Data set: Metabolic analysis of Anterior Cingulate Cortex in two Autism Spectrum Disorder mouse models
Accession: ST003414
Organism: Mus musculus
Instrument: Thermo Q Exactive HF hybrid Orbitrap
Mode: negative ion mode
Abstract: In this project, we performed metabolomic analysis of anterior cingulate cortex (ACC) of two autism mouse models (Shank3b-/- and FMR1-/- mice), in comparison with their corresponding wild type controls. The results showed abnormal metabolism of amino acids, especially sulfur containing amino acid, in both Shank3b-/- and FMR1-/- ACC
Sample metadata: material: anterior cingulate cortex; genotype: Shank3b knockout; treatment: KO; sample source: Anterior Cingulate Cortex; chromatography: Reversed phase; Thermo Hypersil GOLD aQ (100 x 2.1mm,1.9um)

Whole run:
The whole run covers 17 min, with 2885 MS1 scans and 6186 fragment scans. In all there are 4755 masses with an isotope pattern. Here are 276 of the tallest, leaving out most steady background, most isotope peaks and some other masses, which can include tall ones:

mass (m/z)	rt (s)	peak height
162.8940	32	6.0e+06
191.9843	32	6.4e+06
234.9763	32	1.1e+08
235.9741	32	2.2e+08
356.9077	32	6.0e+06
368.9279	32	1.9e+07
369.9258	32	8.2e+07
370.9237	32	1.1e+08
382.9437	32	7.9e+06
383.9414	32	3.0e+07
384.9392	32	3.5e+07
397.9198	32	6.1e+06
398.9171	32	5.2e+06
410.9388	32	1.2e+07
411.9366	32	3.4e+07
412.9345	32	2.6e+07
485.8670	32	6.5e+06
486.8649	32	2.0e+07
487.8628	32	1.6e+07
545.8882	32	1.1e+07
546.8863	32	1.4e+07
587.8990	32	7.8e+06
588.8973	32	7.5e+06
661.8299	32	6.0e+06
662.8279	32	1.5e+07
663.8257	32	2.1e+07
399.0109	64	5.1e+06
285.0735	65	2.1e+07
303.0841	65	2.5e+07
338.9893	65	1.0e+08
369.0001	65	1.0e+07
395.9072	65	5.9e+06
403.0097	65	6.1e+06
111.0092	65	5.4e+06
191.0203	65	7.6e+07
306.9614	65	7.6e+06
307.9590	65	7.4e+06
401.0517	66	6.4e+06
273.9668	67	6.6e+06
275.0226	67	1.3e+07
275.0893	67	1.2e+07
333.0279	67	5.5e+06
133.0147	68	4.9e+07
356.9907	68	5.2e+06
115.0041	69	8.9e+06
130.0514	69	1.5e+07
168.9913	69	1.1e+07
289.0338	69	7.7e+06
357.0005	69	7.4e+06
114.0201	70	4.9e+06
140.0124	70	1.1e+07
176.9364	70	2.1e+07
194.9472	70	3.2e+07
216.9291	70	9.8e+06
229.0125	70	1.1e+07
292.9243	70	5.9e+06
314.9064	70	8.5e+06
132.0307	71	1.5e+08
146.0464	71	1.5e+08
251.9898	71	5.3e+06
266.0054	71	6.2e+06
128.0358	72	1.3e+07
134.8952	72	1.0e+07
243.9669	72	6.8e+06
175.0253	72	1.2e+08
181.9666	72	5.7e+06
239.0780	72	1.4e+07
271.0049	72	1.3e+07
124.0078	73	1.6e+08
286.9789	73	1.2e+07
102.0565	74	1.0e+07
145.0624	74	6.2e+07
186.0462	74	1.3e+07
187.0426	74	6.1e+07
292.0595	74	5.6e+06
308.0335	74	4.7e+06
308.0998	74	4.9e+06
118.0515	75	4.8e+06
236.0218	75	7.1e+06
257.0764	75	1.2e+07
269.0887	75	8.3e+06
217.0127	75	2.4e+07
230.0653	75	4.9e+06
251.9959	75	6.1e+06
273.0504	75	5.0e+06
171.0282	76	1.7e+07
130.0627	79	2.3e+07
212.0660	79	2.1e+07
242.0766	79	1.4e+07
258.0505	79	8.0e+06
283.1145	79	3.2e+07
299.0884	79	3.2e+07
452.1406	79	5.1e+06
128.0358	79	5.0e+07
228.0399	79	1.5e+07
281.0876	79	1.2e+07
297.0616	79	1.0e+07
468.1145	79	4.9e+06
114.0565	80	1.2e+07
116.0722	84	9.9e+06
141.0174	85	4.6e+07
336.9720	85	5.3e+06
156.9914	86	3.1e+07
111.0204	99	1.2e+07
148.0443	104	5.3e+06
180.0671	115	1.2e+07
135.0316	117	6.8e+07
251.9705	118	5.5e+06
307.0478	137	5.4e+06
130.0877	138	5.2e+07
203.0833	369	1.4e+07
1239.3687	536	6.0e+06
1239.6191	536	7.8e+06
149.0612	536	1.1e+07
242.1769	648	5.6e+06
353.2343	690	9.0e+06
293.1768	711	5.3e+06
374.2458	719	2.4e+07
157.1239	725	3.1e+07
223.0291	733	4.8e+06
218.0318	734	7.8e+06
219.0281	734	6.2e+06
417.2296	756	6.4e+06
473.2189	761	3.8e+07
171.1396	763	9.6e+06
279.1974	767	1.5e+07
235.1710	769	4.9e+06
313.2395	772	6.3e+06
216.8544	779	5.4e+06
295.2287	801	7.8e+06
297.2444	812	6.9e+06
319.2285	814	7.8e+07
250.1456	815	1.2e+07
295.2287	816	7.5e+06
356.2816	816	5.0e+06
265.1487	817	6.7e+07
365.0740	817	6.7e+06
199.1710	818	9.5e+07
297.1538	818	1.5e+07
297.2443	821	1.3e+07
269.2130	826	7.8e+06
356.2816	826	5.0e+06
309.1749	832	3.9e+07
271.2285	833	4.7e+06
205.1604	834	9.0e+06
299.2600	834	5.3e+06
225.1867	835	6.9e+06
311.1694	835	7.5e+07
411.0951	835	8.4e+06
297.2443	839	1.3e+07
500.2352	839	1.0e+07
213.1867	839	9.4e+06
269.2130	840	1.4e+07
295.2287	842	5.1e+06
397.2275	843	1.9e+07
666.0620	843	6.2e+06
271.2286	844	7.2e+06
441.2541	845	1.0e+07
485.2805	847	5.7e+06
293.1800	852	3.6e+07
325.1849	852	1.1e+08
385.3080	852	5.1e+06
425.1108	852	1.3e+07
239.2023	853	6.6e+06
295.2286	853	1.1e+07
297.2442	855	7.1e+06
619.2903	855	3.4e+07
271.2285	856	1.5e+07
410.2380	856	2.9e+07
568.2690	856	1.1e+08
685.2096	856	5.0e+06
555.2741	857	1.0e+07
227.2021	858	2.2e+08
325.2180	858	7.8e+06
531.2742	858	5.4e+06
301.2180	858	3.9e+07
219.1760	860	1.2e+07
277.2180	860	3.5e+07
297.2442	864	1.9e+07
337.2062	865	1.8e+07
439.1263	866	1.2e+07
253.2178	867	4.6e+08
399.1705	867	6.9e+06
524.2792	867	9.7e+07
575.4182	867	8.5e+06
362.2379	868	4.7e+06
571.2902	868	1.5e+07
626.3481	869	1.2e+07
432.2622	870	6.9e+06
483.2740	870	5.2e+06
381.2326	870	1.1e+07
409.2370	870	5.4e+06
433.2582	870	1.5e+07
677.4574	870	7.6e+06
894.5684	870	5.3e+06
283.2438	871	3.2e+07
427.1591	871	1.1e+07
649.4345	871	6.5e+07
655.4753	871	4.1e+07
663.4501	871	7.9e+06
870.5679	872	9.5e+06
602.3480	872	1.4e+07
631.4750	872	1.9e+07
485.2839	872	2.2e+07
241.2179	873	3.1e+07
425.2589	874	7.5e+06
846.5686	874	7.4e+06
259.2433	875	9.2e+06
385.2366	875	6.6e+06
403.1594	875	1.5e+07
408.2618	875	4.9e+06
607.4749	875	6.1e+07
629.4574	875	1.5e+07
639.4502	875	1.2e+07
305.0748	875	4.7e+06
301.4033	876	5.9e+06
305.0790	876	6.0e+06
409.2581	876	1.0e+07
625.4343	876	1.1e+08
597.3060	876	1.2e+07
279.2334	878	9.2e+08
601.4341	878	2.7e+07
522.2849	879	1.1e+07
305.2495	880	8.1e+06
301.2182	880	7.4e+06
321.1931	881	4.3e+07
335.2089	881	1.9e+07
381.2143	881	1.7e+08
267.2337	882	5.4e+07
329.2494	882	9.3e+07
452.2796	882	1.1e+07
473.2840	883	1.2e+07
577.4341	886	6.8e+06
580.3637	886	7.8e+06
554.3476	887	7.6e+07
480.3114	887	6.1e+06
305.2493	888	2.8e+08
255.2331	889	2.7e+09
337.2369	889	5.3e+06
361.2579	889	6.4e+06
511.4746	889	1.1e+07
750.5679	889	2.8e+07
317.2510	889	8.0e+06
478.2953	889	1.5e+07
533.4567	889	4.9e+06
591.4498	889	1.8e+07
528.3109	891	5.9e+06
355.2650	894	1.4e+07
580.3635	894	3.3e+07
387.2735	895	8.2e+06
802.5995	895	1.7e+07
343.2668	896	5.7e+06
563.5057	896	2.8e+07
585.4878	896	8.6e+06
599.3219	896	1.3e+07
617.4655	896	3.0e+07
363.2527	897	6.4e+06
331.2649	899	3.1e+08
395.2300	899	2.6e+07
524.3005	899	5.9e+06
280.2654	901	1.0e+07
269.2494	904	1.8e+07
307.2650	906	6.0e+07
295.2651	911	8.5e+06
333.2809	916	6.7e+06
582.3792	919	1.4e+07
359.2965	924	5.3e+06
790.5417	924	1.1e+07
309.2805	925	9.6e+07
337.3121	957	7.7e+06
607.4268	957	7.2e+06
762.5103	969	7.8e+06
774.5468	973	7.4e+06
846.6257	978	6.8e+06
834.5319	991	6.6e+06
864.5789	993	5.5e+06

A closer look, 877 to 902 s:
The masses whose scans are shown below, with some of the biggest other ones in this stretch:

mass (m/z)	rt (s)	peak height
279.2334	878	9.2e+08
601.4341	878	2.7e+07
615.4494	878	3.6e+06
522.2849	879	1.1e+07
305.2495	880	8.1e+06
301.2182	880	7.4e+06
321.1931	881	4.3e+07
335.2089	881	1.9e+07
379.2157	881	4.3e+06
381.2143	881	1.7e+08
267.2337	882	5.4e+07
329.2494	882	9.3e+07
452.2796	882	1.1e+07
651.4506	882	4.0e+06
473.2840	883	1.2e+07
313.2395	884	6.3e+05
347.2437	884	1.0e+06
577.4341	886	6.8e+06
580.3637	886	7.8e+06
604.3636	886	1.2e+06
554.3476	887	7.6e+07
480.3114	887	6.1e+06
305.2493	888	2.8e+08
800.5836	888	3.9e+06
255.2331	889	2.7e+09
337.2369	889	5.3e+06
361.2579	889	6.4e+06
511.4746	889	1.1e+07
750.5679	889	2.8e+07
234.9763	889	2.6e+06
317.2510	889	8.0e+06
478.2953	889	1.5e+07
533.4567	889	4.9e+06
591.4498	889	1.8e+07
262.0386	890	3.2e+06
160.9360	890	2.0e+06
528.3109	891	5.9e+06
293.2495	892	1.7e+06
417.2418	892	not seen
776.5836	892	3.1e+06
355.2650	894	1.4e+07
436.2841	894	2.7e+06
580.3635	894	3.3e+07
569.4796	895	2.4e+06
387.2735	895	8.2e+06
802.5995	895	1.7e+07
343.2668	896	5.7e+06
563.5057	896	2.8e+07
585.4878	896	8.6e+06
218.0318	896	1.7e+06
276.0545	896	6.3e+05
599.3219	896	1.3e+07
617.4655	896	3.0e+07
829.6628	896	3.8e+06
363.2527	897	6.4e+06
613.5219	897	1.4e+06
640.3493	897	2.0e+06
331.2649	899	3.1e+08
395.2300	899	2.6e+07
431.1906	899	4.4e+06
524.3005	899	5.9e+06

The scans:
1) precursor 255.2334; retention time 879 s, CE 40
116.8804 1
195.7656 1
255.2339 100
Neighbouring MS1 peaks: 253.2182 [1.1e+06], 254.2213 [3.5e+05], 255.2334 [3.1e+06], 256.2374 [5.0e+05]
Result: Composition C16H31O2-; not identified further. May be an in-source fragment.

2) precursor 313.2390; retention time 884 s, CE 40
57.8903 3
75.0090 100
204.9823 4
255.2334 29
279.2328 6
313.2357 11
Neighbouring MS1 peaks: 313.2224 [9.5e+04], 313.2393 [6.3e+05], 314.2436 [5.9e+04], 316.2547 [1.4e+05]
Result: Composition C18H33O4-; not identified further.

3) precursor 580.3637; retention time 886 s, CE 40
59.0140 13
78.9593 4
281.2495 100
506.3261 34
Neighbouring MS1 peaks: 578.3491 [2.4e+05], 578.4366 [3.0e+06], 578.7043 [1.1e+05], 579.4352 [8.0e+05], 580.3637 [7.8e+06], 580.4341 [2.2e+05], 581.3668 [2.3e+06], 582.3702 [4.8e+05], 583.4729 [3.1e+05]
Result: Composition C28H55NO9P-; not identified further. Class: Glycerophospholipids.

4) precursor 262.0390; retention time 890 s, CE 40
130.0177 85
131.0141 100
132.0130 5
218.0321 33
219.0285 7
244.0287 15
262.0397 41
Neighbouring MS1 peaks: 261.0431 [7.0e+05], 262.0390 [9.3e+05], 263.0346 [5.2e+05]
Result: Likely metal adduct ion.

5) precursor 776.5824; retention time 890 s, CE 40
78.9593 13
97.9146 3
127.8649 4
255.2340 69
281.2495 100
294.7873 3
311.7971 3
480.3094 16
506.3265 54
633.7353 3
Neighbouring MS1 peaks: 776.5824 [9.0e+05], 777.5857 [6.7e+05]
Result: Tentative composition C42H83NO9P-.

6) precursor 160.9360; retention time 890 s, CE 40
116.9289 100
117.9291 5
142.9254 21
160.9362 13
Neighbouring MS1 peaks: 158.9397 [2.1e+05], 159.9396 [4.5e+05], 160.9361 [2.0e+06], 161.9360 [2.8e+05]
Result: Likely inorganic or metal-containing ion.

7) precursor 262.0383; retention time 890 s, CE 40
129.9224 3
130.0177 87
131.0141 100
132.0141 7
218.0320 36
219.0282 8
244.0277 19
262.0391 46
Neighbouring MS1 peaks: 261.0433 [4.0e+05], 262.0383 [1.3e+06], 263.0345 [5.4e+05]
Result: Likely metal adduct ion.

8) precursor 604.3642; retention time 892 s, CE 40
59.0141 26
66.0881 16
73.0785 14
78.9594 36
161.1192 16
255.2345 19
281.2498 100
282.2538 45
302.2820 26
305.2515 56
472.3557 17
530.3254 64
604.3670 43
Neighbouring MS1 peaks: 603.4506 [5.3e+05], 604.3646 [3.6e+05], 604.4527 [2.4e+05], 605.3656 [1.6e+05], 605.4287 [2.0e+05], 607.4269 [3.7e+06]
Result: Probably LPC 20:3, C28H52NO7P, as [M+CH3COO]-. This scan alone may not settle the call.

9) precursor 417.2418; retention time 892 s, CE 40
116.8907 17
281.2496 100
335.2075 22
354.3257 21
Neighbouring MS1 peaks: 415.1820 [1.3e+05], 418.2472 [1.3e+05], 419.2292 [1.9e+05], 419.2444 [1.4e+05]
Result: Tentative composition C21H38O6P-. This scan alone may not settle the call.
Structure candidates for C21H39O6P [M-H]-, most likely first: CPA(18:1(9Z)/0:0), CCCCCCCCC=CCCCCCCCC(=O)OCC1COP(=O)(O)O1: 13%; none of these: 87%

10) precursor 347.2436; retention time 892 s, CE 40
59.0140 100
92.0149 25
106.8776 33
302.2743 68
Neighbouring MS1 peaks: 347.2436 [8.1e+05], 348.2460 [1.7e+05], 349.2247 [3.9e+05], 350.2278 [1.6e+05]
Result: Tentative composition C18H35O6-. This scan alone may not settle the call. Some main peaks are unassigned, so the spectrum may be mixed.

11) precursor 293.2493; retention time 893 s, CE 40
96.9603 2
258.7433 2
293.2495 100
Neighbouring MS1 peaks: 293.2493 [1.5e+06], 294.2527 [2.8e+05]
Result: Tentative composition C19H33O2-. This scan alone may not settle the call.

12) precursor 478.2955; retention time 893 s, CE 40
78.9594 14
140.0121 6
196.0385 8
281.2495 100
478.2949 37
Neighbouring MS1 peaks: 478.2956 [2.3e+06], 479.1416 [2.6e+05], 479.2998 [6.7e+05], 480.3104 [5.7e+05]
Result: LPE 18:1, C23H46NO7P, [M-H]-; lysophosphatidylethanolamine by its class-specific fragments.

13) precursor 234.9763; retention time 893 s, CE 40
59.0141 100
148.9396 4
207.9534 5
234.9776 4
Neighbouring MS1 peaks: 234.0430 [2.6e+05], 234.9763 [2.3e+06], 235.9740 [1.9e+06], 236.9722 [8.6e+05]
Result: Tentative formulas, best first: C6H4ClN2O6- 0.09. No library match.

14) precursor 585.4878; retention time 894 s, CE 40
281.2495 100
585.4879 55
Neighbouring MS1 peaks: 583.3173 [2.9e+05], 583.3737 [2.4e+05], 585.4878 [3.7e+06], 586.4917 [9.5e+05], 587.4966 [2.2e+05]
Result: Composition C36H66NaO4-; not identified further. This ion alone may not settle the call.

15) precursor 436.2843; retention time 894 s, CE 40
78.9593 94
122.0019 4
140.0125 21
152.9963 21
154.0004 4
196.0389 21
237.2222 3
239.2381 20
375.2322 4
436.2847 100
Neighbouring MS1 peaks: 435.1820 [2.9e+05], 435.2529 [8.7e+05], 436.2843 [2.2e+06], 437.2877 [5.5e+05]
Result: Composition C21H43NO6P-; not identified further. Class: Glycerophospholipids.

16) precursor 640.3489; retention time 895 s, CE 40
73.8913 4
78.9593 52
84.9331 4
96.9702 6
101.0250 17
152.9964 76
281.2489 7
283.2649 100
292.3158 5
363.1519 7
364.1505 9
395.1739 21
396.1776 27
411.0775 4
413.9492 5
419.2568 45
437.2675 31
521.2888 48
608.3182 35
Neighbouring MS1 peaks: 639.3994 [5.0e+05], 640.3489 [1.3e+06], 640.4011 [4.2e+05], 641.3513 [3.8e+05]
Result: A weak lead: PS 21:0, C27H52NO10P, [M+CH3COO]-.

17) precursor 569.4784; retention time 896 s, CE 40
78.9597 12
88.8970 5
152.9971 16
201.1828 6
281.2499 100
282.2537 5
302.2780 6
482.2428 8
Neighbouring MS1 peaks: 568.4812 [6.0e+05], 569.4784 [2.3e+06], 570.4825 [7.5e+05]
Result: Tentative formulas, best first: C34H65O6- 0.23. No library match.

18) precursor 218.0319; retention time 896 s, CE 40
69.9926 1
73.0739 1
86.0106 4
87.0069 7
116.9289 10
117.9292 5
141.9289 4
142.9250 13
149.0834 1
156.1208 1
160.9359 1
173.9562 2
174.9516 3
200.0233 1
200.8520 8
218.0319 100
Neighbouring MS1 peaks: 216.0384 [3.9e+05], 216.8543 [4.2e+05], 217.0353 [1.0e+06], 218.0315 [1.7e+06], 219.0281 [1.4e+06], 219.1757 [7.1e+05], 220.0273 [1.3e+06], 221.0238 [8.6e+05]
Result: Likely inorganic or metal-containing ion.

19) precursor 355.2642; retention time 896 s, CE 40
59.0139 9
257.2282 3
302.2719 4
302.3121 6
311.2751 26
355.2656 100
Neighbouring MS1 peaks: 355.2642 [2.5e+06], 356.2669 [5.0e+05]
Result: Mass differences fit CO2 to 311.2751. A weak lead: FA 24:6, C24H36O2, [M-H]-. This scan alone may not settle the call.

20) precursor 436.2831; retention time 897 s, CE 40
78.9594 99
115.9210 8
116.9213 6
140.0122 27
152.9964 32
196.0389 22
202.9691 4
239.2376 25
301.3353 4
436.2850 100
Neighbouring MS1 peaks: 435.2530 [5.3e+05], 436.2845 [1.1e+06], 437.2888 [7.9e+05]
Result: No formula scored well. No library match.

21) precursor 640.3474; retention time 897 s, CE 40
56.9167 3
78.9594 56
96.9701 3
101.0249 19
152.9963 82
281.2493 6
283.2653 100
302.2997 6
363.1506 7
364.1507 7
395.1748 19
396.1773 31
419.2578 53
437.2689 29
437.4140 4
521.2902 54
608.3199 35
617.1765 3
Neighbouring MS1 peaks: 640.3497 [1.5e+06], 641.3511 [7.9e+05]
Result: Mass differences fit CH4O to 608.3199, C8H13NO5 to 437.2689. Tentative composition C29H55NO12P-.

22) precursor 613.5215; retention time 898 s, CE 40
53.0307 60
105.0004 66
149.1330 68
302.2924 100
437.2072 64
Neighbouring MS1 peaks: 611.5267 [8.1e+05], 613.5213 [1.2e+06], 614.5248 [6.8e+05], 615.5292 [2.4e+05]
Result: Tentative composition C40H69O4-. Some main peaks are unassigned, so the spectrum may be mixed.

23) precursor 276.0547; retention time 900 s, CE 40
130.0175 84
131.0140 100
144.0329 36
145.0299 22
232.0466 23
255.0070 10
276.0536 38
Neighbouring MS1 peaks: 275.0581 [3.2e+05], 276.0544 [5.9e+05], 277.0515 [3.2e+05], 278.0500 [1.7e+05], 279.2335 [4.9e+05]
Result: Tentative formulas, best first: C13H11ClN3O2- 0.21. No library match.

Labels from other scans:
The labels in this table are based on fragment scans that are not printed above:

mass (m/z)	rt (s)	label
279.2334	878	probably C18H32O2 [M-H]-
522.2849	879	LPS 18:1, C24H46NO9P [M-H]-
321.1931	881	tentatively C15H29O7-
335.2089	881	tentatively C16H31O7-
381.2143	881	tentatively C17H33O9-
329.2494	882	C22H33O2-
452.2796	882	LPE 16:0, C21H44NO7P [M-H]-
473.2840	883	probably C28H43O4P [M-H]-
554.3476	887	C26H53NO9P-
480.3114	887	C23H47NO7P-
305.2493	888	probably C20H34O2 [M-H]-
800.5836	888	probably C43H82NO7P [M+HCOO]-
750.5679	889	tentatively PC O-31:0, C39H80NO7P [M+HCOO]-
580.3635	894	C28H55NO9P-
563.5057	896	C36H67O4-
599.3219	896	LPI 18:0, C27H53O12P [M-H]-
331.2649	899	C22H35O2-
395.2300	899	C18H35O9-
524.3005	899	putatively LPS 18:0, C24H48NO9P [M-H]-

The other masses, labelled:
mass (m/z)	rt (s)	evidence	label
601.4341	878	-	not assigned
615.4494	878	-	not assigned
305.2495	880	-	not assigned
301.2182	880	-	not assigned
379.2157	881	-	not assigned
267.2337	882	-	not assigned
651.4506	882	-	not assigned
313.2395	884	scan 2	C18H33O4-
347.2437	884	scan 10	tentatively C18H35O6- (the spectrum may be mixed)
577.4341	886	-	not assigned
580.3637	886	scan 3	C28H55NO9P-
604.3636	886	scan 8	likely LPC 20:3, C28H52NO7P [M+CH3COO]-
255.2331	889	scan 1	probably C16H31O2-, which with 337.2369, 511.4746 and 533.4567 fits [M-H]- of C16H32O2
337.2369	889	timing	probably [M-H+CH3COONa]- of the molecule that gives 255.2331 (C16H32O2)
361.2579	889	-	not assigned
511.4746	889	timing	probably [2M-H]- of the molecule that gives 255.2331 (C16H32O2)
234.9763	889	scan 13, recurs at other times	not assigned (perhaps background, or a peak's tail)
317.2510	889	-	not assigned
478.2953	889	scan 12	LPE 18:1, C23H46NO7P [M-H]-
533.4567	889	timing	probably [2M+Na-2H]- of the molecule that gives 255.2331 (C16H32O2)
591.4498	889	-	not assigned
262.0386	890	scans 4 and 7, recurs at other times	probably a metal adduct ion (perhaps background, or a peak's tail)
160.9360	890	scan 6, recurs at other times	probably an inorganic or metal-containing ion (perhaps background, or a peak's tail)
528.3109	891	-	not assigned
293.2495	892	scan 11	tentatively C19H33O2-
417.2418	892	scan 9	tentatively C21H38O6P- (not in the survey scan, so doubtful)
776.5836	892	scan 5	tentatively C42H83NO9P-
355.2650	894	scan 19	tentatively FA 24:6, C24H36O2 [M-H]-
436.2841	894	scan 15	C21H43NO6P-
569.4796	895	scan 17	not assigned
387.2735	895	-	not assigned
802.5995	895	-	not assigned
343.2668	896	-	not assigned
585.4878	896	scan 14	probably C36H66NaO4-
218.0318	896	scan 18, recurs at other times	probably an inorganic or metal-containing ion (perhaps background, or a peak's tail)
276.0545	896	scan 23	not assigned
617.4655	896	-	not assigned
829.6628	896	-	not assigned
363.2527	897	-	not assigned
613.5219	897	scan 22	tentatively C40H69O4- (the spectrum may be mixed)
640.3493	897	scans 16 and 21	tentatively PS 21:0, C27H52NO10P [M+CH3COO]-
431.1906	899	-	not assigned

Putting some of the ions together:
- At 889 s, 4 masses probably come from one molecule, C16H32O2: 255.2331 [M-H]-, 337.2369 [M-H+CH3COONa]-, 511.4746 [2M-H]- and 533.4567 [2M+Na-2H]-.